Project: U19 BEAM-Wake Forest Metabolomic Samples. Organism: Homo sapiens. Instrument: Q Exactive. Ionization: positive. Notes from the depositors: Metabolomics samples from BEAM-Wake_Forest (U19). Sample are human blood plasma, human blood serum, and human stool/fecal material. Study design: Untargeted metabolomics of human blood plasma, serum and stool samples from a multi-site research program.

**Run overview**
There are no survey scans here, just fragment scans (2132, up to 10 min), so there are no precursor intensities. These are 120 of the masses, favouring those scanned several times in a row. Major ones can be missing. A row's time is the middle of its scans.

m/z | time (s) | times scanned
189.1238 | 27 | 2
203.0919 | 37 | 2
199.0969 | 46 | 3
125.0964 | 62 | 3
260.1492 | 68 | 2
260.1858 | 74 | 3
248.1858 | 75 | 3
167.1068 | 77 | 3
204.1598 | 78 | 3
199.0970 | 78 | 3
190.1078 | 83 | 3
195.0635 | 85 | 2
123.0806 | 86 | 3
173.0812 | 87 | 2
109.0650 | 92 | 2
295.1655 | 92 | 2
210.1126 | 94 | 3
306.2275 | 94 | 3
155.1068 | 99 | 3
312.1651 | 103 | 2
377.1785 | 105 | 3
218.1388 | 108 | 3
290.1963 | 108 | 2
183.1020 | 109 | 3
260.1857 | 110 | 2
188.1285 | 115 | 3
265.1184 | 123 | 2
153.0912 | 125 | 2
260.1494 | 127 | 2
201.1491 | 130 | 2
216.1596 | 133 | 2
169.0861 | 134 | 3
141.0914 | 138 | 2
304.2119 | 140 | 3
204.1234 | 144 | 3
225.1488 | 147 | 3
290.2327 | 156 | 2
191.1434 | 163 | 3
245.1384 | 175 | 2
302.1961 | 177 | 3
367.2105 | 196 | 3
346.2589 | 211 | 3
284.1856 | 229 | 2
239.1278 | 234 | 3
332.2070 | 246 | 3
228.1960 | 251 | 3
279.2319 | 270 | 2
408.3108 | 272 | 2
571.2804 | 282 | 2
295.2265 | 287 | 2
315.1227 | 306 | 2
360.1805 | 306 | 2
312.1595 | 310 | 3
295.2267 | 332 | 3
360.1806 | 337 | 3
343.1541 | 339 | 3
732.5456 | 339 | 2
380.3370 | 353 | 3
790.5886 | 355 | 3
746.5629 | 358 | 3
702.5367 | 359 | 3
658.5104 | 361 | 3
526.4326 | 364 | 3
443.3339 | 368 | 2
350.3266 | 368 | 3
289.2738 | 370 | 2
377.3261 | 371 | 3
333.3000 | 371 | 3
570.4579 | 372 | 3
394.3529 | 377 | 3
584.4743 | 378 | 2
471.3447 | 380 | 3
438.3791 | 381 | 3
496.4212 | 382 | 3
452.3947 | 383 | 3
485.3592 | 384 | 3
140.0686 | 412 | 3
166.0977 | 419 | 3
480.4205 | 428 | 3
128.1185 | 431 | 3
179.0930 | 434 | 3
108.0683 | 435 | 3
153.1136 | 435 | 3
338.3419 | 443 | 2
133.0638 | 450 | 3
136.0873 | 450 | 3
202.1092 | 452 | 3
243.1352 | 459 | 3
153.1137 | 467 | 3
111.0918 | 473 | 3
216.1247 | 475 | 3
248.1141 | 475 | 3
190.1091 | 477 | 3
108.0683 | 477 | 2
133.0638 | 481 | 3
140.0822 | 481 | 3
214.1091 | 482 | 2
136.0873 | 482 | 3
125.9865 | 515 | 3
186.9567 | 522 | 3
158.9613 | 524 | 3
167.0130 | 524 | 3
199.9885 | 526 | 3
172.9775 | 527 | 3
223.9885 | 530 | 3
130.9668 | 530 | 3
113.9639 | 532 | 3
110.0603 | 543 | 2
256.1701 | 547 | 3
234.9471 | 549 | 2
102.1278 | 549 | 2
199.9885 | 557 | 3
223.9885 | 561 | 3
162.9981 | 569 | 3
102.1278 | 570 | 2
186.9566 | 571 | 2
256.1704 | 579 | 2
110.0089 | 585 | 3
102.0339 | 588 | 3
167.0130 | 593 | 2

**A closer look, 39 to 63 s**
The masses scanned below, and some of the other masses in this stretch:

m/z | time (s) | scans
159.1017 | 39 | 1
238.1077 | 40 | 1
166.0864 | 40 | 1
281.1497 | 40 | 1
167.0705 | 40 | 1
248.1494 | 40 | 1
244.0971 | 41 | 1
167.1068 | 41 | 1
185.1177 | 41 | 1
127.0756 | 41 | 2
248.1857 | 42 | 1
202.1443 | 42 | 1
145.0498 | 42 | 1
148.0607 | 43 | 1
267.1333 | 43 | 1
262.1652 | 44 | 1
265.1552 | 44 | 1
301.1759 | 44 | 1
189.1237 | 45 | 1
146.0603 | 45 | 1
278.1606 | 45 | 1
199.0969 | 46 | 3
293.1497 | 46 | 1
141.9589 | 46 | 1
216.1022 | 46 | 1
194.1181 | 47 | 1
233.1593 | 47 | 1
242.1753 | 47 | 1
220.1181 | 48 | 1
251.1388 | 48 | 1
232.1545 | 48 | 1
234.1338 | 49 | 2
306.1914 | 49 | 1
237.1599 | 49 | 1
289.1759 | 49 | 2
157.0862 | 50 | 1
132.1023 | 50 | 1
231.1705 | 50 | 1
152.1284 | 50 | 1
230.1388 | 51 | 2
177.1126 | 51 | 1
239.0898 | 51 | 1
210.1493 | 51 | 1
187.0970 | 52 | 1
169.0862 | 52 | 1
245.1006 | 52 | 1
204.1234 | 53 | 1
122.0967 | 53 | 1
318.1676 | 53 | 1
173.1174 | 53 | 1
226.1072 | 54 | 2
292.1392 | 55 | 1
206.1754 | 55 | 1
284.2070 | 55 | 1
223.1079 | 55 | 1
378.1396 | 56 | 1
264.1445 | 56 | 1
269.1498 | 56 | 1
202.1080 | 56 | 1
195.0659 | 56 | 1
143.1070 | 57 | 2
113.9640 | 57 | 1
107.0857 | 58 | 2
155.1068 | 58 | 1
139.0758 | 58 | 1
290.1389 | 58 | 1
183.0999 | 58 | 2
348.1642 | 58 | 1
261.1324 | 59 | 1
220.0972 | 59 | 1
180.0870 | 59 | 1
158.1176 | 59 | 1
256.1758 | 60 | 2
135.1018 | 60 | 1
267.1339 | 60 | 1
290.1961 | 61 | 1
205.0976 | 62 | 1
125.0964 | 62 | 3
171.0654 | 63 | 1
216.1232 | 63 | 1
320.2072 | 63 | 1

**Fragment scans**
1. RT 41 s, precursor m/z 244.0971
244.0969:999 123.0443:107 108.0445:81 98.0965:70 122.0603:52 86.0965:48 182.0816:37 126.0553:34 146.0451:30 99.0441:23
Likely formula C14H13NO3 ([M+H]+, ion C14H14NO3+). (p = 0.78).
Peak formulas, by exact mass: 244.0969 = precursor | 126.0553 = C6H8NO2+ | 123.0443 = C7H7O2+ | 122.0603 = C7H8NO+ | 108.0445 = C6H6NO+ | 99.0441 = C5H7O2+

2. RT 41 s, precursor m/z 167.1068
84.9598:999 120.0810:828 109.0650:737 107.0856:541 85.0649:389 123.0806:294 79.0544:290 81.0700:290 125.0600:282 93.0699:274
Losses from the precursor: C3H6 to 125.0600, C2H4O2 to 107.0856. Small ions: 125.0600 C7H9O2+, 123.0806 C8H11O+, 120.0810 C8H10N+, 109.0650 C7H9O+, 107.0856 C8H11+, 93.0699 C7H9+, 85.0649 C5H9O+, 81.0700 C6H9+, 79.0544 C6H7+. No formula scored well. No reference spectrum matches.

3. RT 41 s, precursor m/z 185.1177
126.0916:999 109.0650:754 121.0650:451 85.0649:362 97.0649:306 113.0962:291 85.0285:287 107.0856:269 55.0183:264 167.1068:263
Likely formula C10H16O3 ([M+H]+, ion C10H17O3+). (p = 0.77).
Peak formulas, by exact mass: 167.1068 = C10H15O2+ | 121.0650 = C8H9O+ | 113.0962 = C7H13O+ | 109.0650 = C7H9O+ | 107.0856 = C8H11+ | 97.0649 = C6H9O+ | 85.0649 = C5H9O+ | 85.0285 = C4H5O2+ | 55.0183 = C3H3O+

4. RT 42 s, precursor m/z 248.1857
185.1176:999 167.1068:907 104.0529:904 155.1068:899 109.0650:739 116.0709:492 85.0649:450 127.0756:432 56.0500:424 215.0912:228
The ion is C12H26NO4+. (p = 0.94).
Peak formulas, by exact mass: 185.1176 = C10H17O3+ | 167.1068 = C10H15O2+ | 155.1068 = C9H15O2+ | 127.0756 = C7H11O2+ | 109.0650 = C7H9O+ | 85.0649 = C5H9O+

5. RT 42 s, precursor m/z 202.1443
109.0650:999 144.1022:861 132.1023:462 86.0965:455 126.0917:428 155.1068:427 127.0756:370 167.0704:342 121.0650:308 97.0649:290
Elutes with scan 3, and the two masses fit one molecule, C10H16O3, as [M+H]+ there and [M+NH4]+ here. So this ion is probably C10H20NO3+.
Peak formulas, by exact mass: 155.1068 = C9H15O2+ | 144.1022 = C7H14NO2+ | 132.1023 = C6H14NO2+ | 127.0756 = C7H11O2+ | 126.0917 = C7H12NO+ | 121.0650 = C8H9O+ | 109.0650 = C7H9O+ | 97.0649 = C6H9O+ | 86.0965 = C5H12N+

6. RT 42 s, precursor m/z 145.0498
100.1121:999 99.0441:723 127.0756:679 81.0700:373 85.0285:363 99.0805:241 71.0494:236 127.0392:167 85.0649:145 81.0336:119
Ion formula probably C6H9O4+.

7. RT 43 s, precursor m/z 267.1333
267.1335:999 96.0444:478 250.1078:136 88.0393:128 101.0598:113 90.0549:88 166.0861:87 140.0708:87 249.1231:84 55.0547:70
The ion is C13H19N2O4+. (p = 0.93).
Peak formulas, by exact mass: 267.1335 = precursor | 250.1078 = C13H16NO4+ | 249.1231 = C13H17N2O3+ | 166.0861 = C9H12NO2+ | 140.0708 = C7H10NO2+ | 101.0598 = C5H9O2+ | 96.0444 = C5H6NO+ | 90.0549 = C3H8NO2+ | 88.0393 = C3H6NO2+ | 55.0547 = C4H7+

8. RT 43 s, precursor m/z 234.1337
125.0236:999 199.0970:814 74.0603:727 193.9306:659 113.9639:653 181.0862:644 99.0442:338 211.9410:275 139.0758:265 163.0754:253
The ion is C10H20NO5+. (p = 0.97).
Peak formulas, by exact mass: 199.0970 = C10H15O4+ | 181.0862 = C10H13O3+ | 163.0754 = C10H11O2+ | 139.0758 = C8H11O2+ | 125.0236 = C6H5O3+ | 99.0442 = C5H7O2+

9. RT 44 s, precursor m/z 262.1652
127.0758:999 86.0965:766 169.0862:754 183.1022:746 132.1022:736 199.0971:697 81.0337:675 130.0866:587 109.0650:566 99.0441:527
The ion is C12H24NO5+. (p = 0.97).
Peak formulas, by exact mass: 199.0971 = C10H15O4+ | 183.1022 = C10H15O3+ | 169.0862 = C9H13O3+ | 127.0758 = C7H11O2+ | 109.0650 = C7H9O+ | 99.0441 = C5H7O2+ | 81.0337 = C5H5O+

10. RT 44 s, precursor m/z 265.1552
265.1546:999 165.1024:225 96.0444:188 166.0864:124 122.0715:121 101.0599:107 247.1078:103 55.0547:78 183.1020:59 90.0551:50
The ion is C14H21N2O3+. (p = 0.99).
Peak formulas, by exact mass: 265.1546 = precursor | 183.1020 = C10H15O3+ | 166.0864 = C9H12NO2+ | 165.1024 = C9H13N2O+ | 101.0599 = C5H9O2+ | 96.0444 = C5H6NO+ | 90.0551 = C3H8NO2+ | 55.0547 = C4H7+

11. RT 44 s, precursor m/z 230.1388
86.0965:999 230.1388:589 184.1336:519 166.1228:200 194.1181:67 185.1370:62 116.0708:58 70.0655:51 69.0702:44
The ion is C11H20NO4+. (p = 1.00). Likely class: Carboxylic acids and derivatives.
Peak formulas, by exact mass: 230.1388 = precursor | 194.1181 = C11H16NO2+ | 184.1336 = C10H18NO2+ | 166.1228 = C10H16NO+ | 116.0708 = C5H10NO2+ | 86.0965 = C5H12N+ | 70.0655 = C4H8N+ | 69.0702 = C5H9+

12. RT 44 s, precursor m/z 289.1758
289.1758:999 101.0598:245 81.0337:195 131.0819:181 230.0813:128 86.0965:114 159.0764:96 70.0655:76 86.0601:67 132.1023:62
Ion formula probably C13H25N2O5+. (p = 0.77).
Peak formulas, by exact mass: 289.1758 = precursor | 159.0764 = C6H11N2O3+ | 132.1023 = C6H14NO2+ | 131.0819 = C5H11N2O2+ | 101.0598 = C5H9O2+ | 86.0965 = C5H12N+ | 86.0601 = C4H8NO+ | 81.0337 = C5H5O+ | 70.0655 = C4H8N+

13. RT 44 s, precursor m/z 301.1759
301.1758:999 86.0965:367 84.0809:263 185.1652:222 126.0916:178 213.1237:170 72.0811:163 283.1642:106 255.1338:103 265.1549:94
The ion is C14H25N2O5+. (p = 0.99).
Peak formulas, by exact mass: 301.1758 = precursor | 265.1549 = C14H21N2O3+ | 255.1338 = C12H19N2O4+ | 213.1237 = C10H17N2O3+ | 185.1652 = C10H21N2O+ | 126.0916 = C7H12NO+ | 86.0965 = C5H12N+ | 84.0809 = C5H10N+ | 72.0811 = C4H10N+

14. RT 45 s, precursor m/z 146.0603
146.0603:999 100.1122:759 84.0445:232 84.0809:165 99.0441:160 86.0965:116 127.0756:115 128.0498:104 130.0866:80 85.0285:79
Ion formula probably C9H8NO+. This scan alone may not settle the call.

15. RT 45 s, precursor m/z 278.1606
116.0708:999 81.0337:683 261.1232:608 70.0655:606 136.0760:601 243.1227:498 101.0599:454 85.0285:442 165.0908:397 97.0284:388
Ion formula probably C12H24NO6+. This scan alone may not settle the call. (p = 0.70).
Peak formulas, by exact mass: 243.1227 = C12H19O5+ | 165.0908 = C10H13O2+ | 136.0760 = C8H10NO+ | 116.0708 = C5H10NO2+ | 101.0599 = C5H9O2+ | 97.0284 = C5H5O2+ | 85.0285 = C4H5O2+ | 81.0337 = C5H5O+ | 70.0655 = C4H8N+

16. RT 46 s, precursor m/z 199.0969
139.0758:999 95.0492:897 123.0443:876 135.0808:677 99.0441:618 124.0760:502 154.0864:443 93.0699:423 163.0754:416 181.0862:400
Losses from the precursor: H2O to 181.0862, 2 H2O to 163.0754, C2H4O2 to 139.0758, CH2O2 + H2O to 135.0808. Small ions: 154.0864 C8H12NO2+, 139.0758 C8H11O2+, 135.0808 C9H11O+, 124.0760 C7H10NO+, 123.0443 C7H7O2+, 99.0441 C5H7O2+, 95.0492 C6H7O+, 93.0699 C7H9+. No formula scored well. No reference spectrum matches.

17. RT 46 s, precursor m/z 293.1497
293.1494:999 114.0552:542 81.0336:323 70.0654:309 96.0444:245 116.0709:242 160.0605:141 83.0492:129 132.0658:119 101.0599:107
Likely formula C15H20N2O4 ([M+H]+, ion C15H21N2O4+). This scan alone may not settle the call. (p = 0.76).
Peak formulas, by exact mass: 293.1494 = precursor | 160.0605 = C6H10NO4+ | 132.0658 = C5H10NO3+ | 116.0709 = C5H10NO2+ | 114.0552 = C5H8NO2+ | 101.0599 = C5H9O2+ | 96.0444 = C5H6NO+ | 83.0492 = C5H7O+ | 81.0336 = C5H5O+ | 70.0654 = C4H8N+

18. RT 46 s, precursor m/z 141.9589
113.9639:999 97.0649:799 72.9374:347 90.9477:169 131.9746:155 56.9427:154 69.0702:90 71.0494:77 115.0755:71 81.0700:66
Reads as iron adduct ion (FeC3H4NO2+). (p = 0.97)

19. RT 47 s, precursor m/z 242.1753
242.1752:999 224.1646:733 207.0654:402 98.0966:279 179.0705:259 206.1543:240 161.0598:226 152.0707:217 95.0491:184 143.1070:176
The ion is C13H24NO3+. (p = 0.92).
Peak formulas, by exact mass: 242.1752 = precursor | 224.1646 = C13H22NO2+ | 206.1543 = C13H20NO+ | 143.1070 = C8H15O2+ | 98.0966 = C6H12N+ | 95.0491 = C6H7O+

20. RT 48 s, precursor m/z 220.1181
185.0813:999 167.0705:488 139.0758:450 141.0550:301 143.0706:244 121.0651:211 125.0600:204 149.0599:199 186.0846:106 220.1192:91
The ion is C9H18NO5+. (p = 1.00).
Peak formulas, by exact mass: 220.1192 = precursor | 185.0813 = C9H13O4+ | 167.0705 = C9H11O3+ | 149.0599 = C9H9O2+ | 143.0706 = C7H11O3+ | 141.0550 = C7H9O3+ | 139.0758 = C8H11O2+ | 125.0600 = C7H9O2+ | 121.0651 = C8H9O+

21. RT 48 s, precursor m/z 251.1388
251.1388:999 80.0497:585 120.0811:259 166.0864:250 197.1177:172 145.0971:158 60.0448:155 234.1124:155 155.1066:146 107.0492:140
Ion formula probably C13H19N2O3+. (p = 0.57).
Peak formulas, by exact mass: 251.1388 = precursor | 234.1124 = C13H16NO3+ | 197.1177 = C11H17O3+ | 166.0864 = C9H12NO2+ | 155.1066 = C9H15O2+ | 145.0971 = C6H13N2O2+ | 120.0811 = C8H10N+ | 107.0492 = C7H7O+ | 80.0497 = C5H6N+ | 60.0448 = C2H6NO+

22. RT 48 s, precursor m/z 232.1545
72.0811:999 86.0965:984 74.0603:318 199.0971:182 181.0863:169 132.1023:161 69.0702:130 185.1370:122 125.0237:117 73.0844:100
The ion is C11H22NO4+. (p = 1.00). Likely class: Carboxylic acids and derivatives.
Peak formulas, by exact mass: 132.1023 = C6H14NO2+ | 125.0237 = C6H5O3+ | 86.0965 = C5H12N+ | 74.0603 = C3H8NO+ | 72.0811 = C4H10N+ | 69.0702 = C5H9+

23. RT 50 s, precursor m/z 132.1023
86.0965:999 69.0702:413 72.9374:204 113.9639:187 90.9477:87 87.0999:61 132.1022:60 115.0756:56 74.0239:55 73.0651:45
Likely formula C6H13NO2 ([M+H]+, ion C6H14NO2+). (p = 0.96). Likely class: Carboxylic acids and derivatives.
Peak formulas, by exact mass: 132.1022 = precursor | 115.0756 = C6H11O2+ | 86.0965 = C5H12N+ | 74.0239 = C2H4NO2+ | 73.0651 = C4H9O+ | 69.0702 = C5H9+
Ranked candidates for C6H13NO2 [M+H]+: Leucine, CC(C)CC(N)C(=O)O: 0.22 | Isoleucine, CCC(C)C(N)C(=O)O: 0.12 | Norleucine, CCCCC(N)C(=O)O: 0.05 | other: 0.61

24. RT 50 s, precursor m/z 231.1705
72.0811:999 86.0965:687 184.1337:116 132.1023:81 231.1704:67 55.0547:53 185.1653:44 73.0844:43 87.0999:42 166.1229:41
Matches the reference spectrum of ValylIsoleucine. Formula C11H22N2O3, ion [M+H]+, structure CCC(C)C(NC(=O)C(N)C(C)C)C(=O)O. Isomers are not excluded.
Peak formulas, by exact mass: 231.1704 = precursor | 185.1653 = C10H21N2O+ | 132.1023 = C6H14NO2+ | 86.0965 = C5H12N+ | 72.0811 = C4H10N+ | 55.0547 = C4H7+

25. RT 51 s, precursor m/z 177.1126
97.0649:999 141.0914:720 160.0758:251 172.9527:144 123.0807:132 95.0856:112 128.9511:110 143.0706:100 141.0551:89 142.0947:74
Likely formula C8H16O4 ([M+H]+, ion C8H17O4+). (p = 0.92).
Peak formulas, by exact mass: 143.0706 = C7H11O3+ | 141.0914 = C8H13O2+ | 123.0807 = C8H11O+ | 97.0649 = C6H9O+ | 95.0856 = C7H11+
Ranked candidates for C8H16O4 [M+H]+: CC(O)C1(O)CCC(O)OC1C (in silico): 0.18 | 2,3-Dihydropyrenophorolic acid, CC(O)CCC(O)CCC(=O)O: 0.04 | other: 0.78

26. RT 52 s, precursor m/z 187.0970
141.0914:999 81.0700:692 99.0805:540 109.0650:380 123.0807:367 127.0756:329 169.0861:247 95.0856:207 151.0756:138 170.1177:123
Likely formula C9H14O4 ([M+H]+, ion C9H15O4+). (p = 0.95).
Peak formulas, by exact mass: 169.0861 = C9H13O3+ | 151.0756 = C9H11O2+ | 141.0914 = C8H13O2+ | 127.0756 = C7H11O2+ | 123.0807 = C8H11O+ | 109.0650 = C7H9O+ | 99.0805 = C6H11O+ | 95.0856 = C7H11+ | 81.0700 = C6H9+

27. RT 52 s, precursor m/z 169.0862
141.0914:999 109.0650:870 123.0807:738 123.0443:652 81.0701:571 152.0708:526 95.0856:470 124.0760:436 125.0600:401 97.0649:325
Comes out with scan 26, and together they fit one molecule, C9H14O4, as [M+H]+ there and [M+H-H2O]+ here. The ion is then C9H13O3+.
Peak formulas, by exact mass: 141.0914 = C8H13O2+ | 125.0600 = C7H9O2+ | 123.0807 = C8H11O+ | 123.0443 = C7H7O2+ | 109.0650 = C7H9O+ | 97.0649 = C6H9O+ | 95.0856 = C7H11+ | 81.0701 = C6H9+

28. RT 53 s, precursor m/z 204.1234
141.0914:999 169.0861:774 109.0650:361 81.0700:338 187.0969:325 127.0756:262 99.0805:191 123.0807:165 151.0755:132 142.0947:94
Comes out with scan 26, and together they fit one molecule, C9H14O4, as [M+H]+ there and [M+NH4]+ here. That would make the ion C9H18NO4+.
Peak formulas, by exact mass: 187.0969 = C9H15O4+ | 169.0861 = C9H13O3+ | 151.0755 = C9H11O2+ | 141.0914 = C8H13O2+ | 127.0756 = C7H11O2+ | 81.0700 = C6H9+

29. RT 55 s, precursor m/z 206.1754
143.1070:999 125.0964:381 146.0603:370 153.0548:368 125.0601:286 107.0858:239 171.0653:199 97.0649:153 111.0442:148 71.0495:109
Likely formula C10H20O3 ([M+NH4]+, ion C10H24NO3+). (p = 0.93).
Peak formulas, by exact mass: 143.1070 = C8H15O2+ | 125.0964 = C8H13O+ | 107.0858 = C8H11+ | 97.0649 = C6H9O+ | 71.0495 = C4H7O+

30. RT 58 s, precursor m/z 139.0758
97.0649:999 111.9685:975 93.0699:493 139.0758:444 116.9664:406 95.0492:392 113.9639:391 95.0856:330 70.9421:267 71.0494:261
Losses from the precursor: C2H2O to 97.0649, CO2 to 95.0856, CH2O2 to 93.0699. Small ions: 97.0649 C6H9O+, 95.0856 C7H11+, 95.0492 C6H7O+, 93.0699 C7H9+, 71.0494 C4H7O+. No formula scored well. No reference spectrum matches.

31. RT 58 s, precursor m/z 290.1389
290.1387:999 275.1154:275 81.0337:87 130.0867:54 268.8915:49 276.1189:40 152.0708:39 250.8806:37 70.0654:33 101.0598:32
Ion formula probably C16H20NO4+. (p = 0.87).
Peak formulas, by exact mass: 290.1387 = precursor | 275.1154 = C15H17NO4+• | 152.0708 = C8H10NO2+ | 130.0867 = C6H12NO2+ | 101.0598 = C5H9O2+ | 81.0337 = C5H5O+ | 70.0654 = C4H8N+

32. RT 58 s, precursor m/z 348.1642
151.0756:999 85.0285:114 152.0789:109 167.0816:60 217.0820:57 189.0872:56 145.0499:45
Likely COc1cc(CCO)ccc1OC1OC(CO)C(O)C(O)C1O or a close isomer (C15H22O8, [M+NH4]+). (p = 0.78). Likely class: Organooxygen compounds.
Peak formulas, by exact mass: 151.0756 = C9H11O2+ | 145.0499 = C6H9O4+ | 85.0285 = C4H5O2+
Ranked candidates for C15H22O8 [M+NH4]+: COc1cc(CCO)ccc1OC1OC(CO)C(O)C(O)C1O: 0.12 | COc1cc(CCOC2OC(CO)C(O)C(O)C2O)ccc1O: 0.08 | COc1ccc(CCO)cc1OC1OC(CO)C(O)C(O)C1O (in silico): 0.03 | other: 0.77

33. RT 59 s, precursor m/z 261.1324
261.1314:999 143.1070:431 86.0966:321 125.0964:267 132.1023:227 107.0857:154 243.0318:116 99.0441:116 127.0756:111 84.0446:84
Small ions: 143.1070 C8H15O2+, 132.1023 C6H14NO2+, 127.0756 C7H11O2+, 125.0964 C8H13O+, 107.0857 C8H11+, 99.0441 C5H7O2+, 86.0966 C5H12N+, 84.0446 C4H6NO+. No formula scored well. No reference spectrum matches.

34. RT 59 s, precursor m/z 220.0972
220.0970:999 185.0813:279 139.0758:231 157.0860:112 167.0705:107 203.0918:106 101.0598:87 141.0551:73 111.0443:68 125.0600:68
The ion is C12H14NO3+. This scan alone may not settle the call. (p = 0.98).
Peak formulas, by exact mass: 220.0970 = precursor | 167.0705 = C9H11O3+ | 141.0551 = C7H9O3+ | 139.0758 = C8H11O2+ | 125.0600 = C7H9O2+ | 111.0443 = C6H7O2+ | 101.0598 = C5H9O2+

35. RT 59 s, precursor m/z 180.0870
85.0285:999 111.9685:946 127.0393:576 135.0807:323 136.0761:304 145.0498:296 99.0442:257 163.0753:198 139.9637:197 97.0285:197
Likely formula C6H10O5 ([M+NH4]+, ion C6H14NO5+).

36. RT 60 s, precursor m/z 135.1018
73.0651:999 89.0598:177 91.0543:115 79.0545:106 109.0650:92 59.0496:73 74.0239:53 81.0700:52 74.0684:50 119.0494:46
Tentatively 2-(2-Ethoxyethoxy)ethanol, CCOCCOCCO or a related isomer (C6H14O3, [M+H]+). (p = 0.52). Likely class: Organooxygen compounds.
Peak formulas, by exact mass: 89.0598 = C4H9O2+ | 81.0700 = C6H9+ | 73.0651 = C4H9O+ | 59.0496 = C3H7O+
Ranked candidates for C6H14O3 [M+H]+: 2-(2-Ethoxyethoxy)ethanol, CCOCCOCCO: 0.45 | other: 0.55

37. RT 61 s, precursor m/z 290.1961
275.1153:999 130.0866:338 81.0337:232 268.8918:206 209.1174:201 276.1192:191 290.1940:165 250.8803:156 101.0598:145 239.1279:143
Ion formula probably C14H28NO5+. This scan alone may not settle the call. (p = 0.81).
Peak formulas, by exact mass: 290.1940 = precursor | 209.1174 = C12H17O3+ | 130.0866 = C6H12NO2+ | 101.0598 = C5H9O2+ | 81.0337 = C5H5O+

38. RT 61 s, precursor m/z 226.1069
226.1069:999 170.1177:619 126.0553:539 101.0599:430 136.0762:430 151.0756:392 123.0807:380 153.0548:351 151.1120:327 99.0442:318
Likely formula C11H15NO4 ([M+H]+, ion C11H16NO4+). This scan alone may not settle the call. (p = 0.84).
Peak formulas, by exact mass: 226.1069 = precursor | 170.1177 = C9H16NO2+ | 153.0548 = C8H9O3+ | 151.1120 = C10H15O+ | 151.0756 = C9H11O2+ | 136.0762 = C8H10NO+ | 126.0553 = C6H8NO2+ | 123.0807 = C8H11O+ | 101.0599 = C5H9O2+ | 99.0442 = C5H7O2+

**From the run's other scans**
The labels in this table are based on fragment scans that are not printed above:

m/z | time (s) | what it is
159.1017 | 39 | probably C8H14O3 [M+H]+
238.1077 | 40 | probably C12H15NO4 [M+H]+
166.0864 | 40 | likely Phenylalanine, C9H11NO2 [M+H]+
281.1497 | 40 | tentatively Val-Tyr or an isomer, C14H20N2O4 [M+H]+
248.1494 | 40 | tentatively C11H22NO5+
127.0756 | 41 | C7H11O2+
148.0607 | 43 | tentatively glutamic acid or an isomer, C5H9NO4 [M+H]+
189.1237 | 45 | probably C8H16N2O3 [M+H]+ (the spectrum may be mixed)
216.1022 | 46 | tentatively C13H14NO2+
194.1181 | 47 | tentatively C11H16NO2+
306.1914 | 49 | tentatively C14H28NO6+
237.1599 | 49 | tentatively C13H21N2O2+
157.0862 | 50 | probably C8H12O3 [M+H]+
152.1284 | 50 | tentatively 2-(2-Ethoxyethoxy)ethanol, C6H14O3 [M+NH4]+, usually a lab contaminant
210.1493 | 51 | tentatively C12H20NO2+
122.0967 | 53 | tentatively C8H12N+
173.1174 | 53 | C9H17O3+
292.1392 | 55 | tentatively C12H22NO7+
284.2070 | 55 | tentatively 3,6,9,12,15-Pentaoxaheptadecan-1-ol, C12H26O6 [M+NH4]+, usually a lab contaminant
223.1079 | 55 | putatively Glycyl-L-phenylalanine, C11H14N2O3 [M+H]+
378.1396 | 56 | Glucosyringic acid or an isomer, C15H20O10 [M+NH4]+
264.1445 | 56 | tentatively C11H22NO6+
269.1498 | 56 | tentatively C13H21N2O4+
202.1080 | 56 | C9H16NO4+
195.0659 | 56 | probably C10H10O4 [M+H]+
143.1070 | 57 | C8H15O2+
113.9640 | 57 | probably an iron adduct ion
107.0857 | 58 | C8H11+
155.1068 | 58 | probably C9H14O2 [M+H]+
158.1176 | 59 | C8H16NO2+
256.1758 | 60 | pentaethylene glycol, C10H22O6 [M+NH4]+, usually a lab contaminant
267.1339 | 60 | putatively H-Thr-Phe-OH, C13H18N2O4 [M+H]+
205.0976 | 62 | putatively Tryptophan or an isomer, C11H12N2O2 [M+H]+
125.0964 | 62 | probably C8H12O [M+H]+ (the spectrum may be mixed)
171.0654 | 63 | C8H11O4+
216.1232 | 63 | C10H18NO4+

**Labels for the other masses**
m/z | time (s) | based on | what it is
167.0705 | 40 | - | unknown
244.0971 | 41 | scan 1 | probably C14H13NO3 [M+H]+
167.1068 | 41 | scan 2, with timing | probably [M+H-H2O]+ of the molecule that gives 185.1177 (C10H16O3)
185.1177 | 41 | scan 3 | probably C10H16O3 [M+H]+
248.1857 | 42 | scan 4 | C12H26NO4+
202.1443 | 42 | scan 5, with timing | probably [M+NH4]+ of the molecule that gives 185.1177 (C10H16O3)
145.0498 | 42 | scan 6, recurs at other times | tentatively C6H9O4+ (perhaps background, or a peak's tail)
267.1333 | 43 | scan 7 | C13H19N2O4+
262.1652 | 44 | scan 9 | C12H24NO5+
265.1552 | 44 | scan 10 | C14H21N2O3+
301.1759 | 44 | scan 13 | C14H25N2O5+
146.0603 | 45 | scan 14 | tentatively C9H8NO+
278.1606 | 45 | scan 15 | tentatively C12H24NO6+
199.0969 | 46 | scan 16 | unknown
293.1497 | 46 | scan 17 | probably C15H20N2O4 [M+H]+
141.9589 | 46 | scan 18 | probably an iron adduct ion
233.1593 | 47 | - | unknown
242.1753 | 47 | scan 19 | C13H24NO3+
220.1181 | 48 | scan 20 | C9H18NO5+
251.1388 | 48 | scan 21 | tentatively C13H19N2O3+
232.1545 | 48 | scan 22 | C11H22NO4+
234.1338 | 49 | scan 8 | C10H20NO5+
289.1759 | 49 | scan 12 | tentatively C13H25N2O5+
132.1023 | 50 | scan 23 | probably C6H13NO2 [M+H]+
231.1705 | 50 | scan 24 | putatively ValylIsoleucine or an isomer, C11H22N2O3 [M+H]+
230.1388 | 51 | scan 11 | C11H20NO4+
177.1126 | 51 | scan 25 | probably C8H16O4 [M+H]+
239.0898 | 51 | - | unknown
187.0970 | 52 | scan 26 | probably C9H14O4 [M+H]+
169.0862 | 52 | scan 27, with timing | probably [M+H-H2O]+ of the molecule that gives 187.0970 (C9H14O4)
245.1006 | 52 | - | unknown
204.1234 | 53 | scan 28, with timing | probably [M+NH4]+ of the molecule that gives 187.0970 (C9H14O4)
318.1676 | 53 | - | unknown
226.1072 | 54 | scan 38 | probably C11H15NO4 [M+H]+
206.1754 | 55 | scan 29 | probably C10H20O3 [M+NH4]+
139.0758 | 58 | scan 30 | unknown
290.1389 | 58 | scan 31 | tentatively C16H20NO4+
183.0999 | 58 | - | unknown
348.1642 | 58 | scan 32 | likely COc1cc(CCO)ccc1OC1OC(CO)C(O)C(O)C1O or an isomer, C15H22O8 [M+NH4]+
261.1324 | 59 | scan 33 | unknown
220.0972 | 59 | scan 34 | probably C12H14NO3+
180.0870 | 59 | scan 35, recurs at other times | probably C6H10O5 [M+NH4]+ (perhaps background, or a peak's tail)
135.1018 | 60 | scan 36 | tentatively 2-(2-Ethoxyethoxy)ethanol or an isomer, C6H14O3 [M+H]+, usually a lab contaminant
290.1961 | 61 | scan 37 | tentatively C14H28NO5+
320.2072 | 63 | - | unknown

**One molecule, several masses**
- At 41 s, 3 masses probably come from one molecule, C10H16O3: 185.1177 [M+H]+, 202.1443 [M+NH4]+ and 167.1068 [M+H-H2O]+.
- At 52 s, 3 masses probably come from one molecule, C9H14O4: 187.0970 [M+H]+, 204.1234 [M+NH4]+ and 169.0862 [M+H-H2O]+.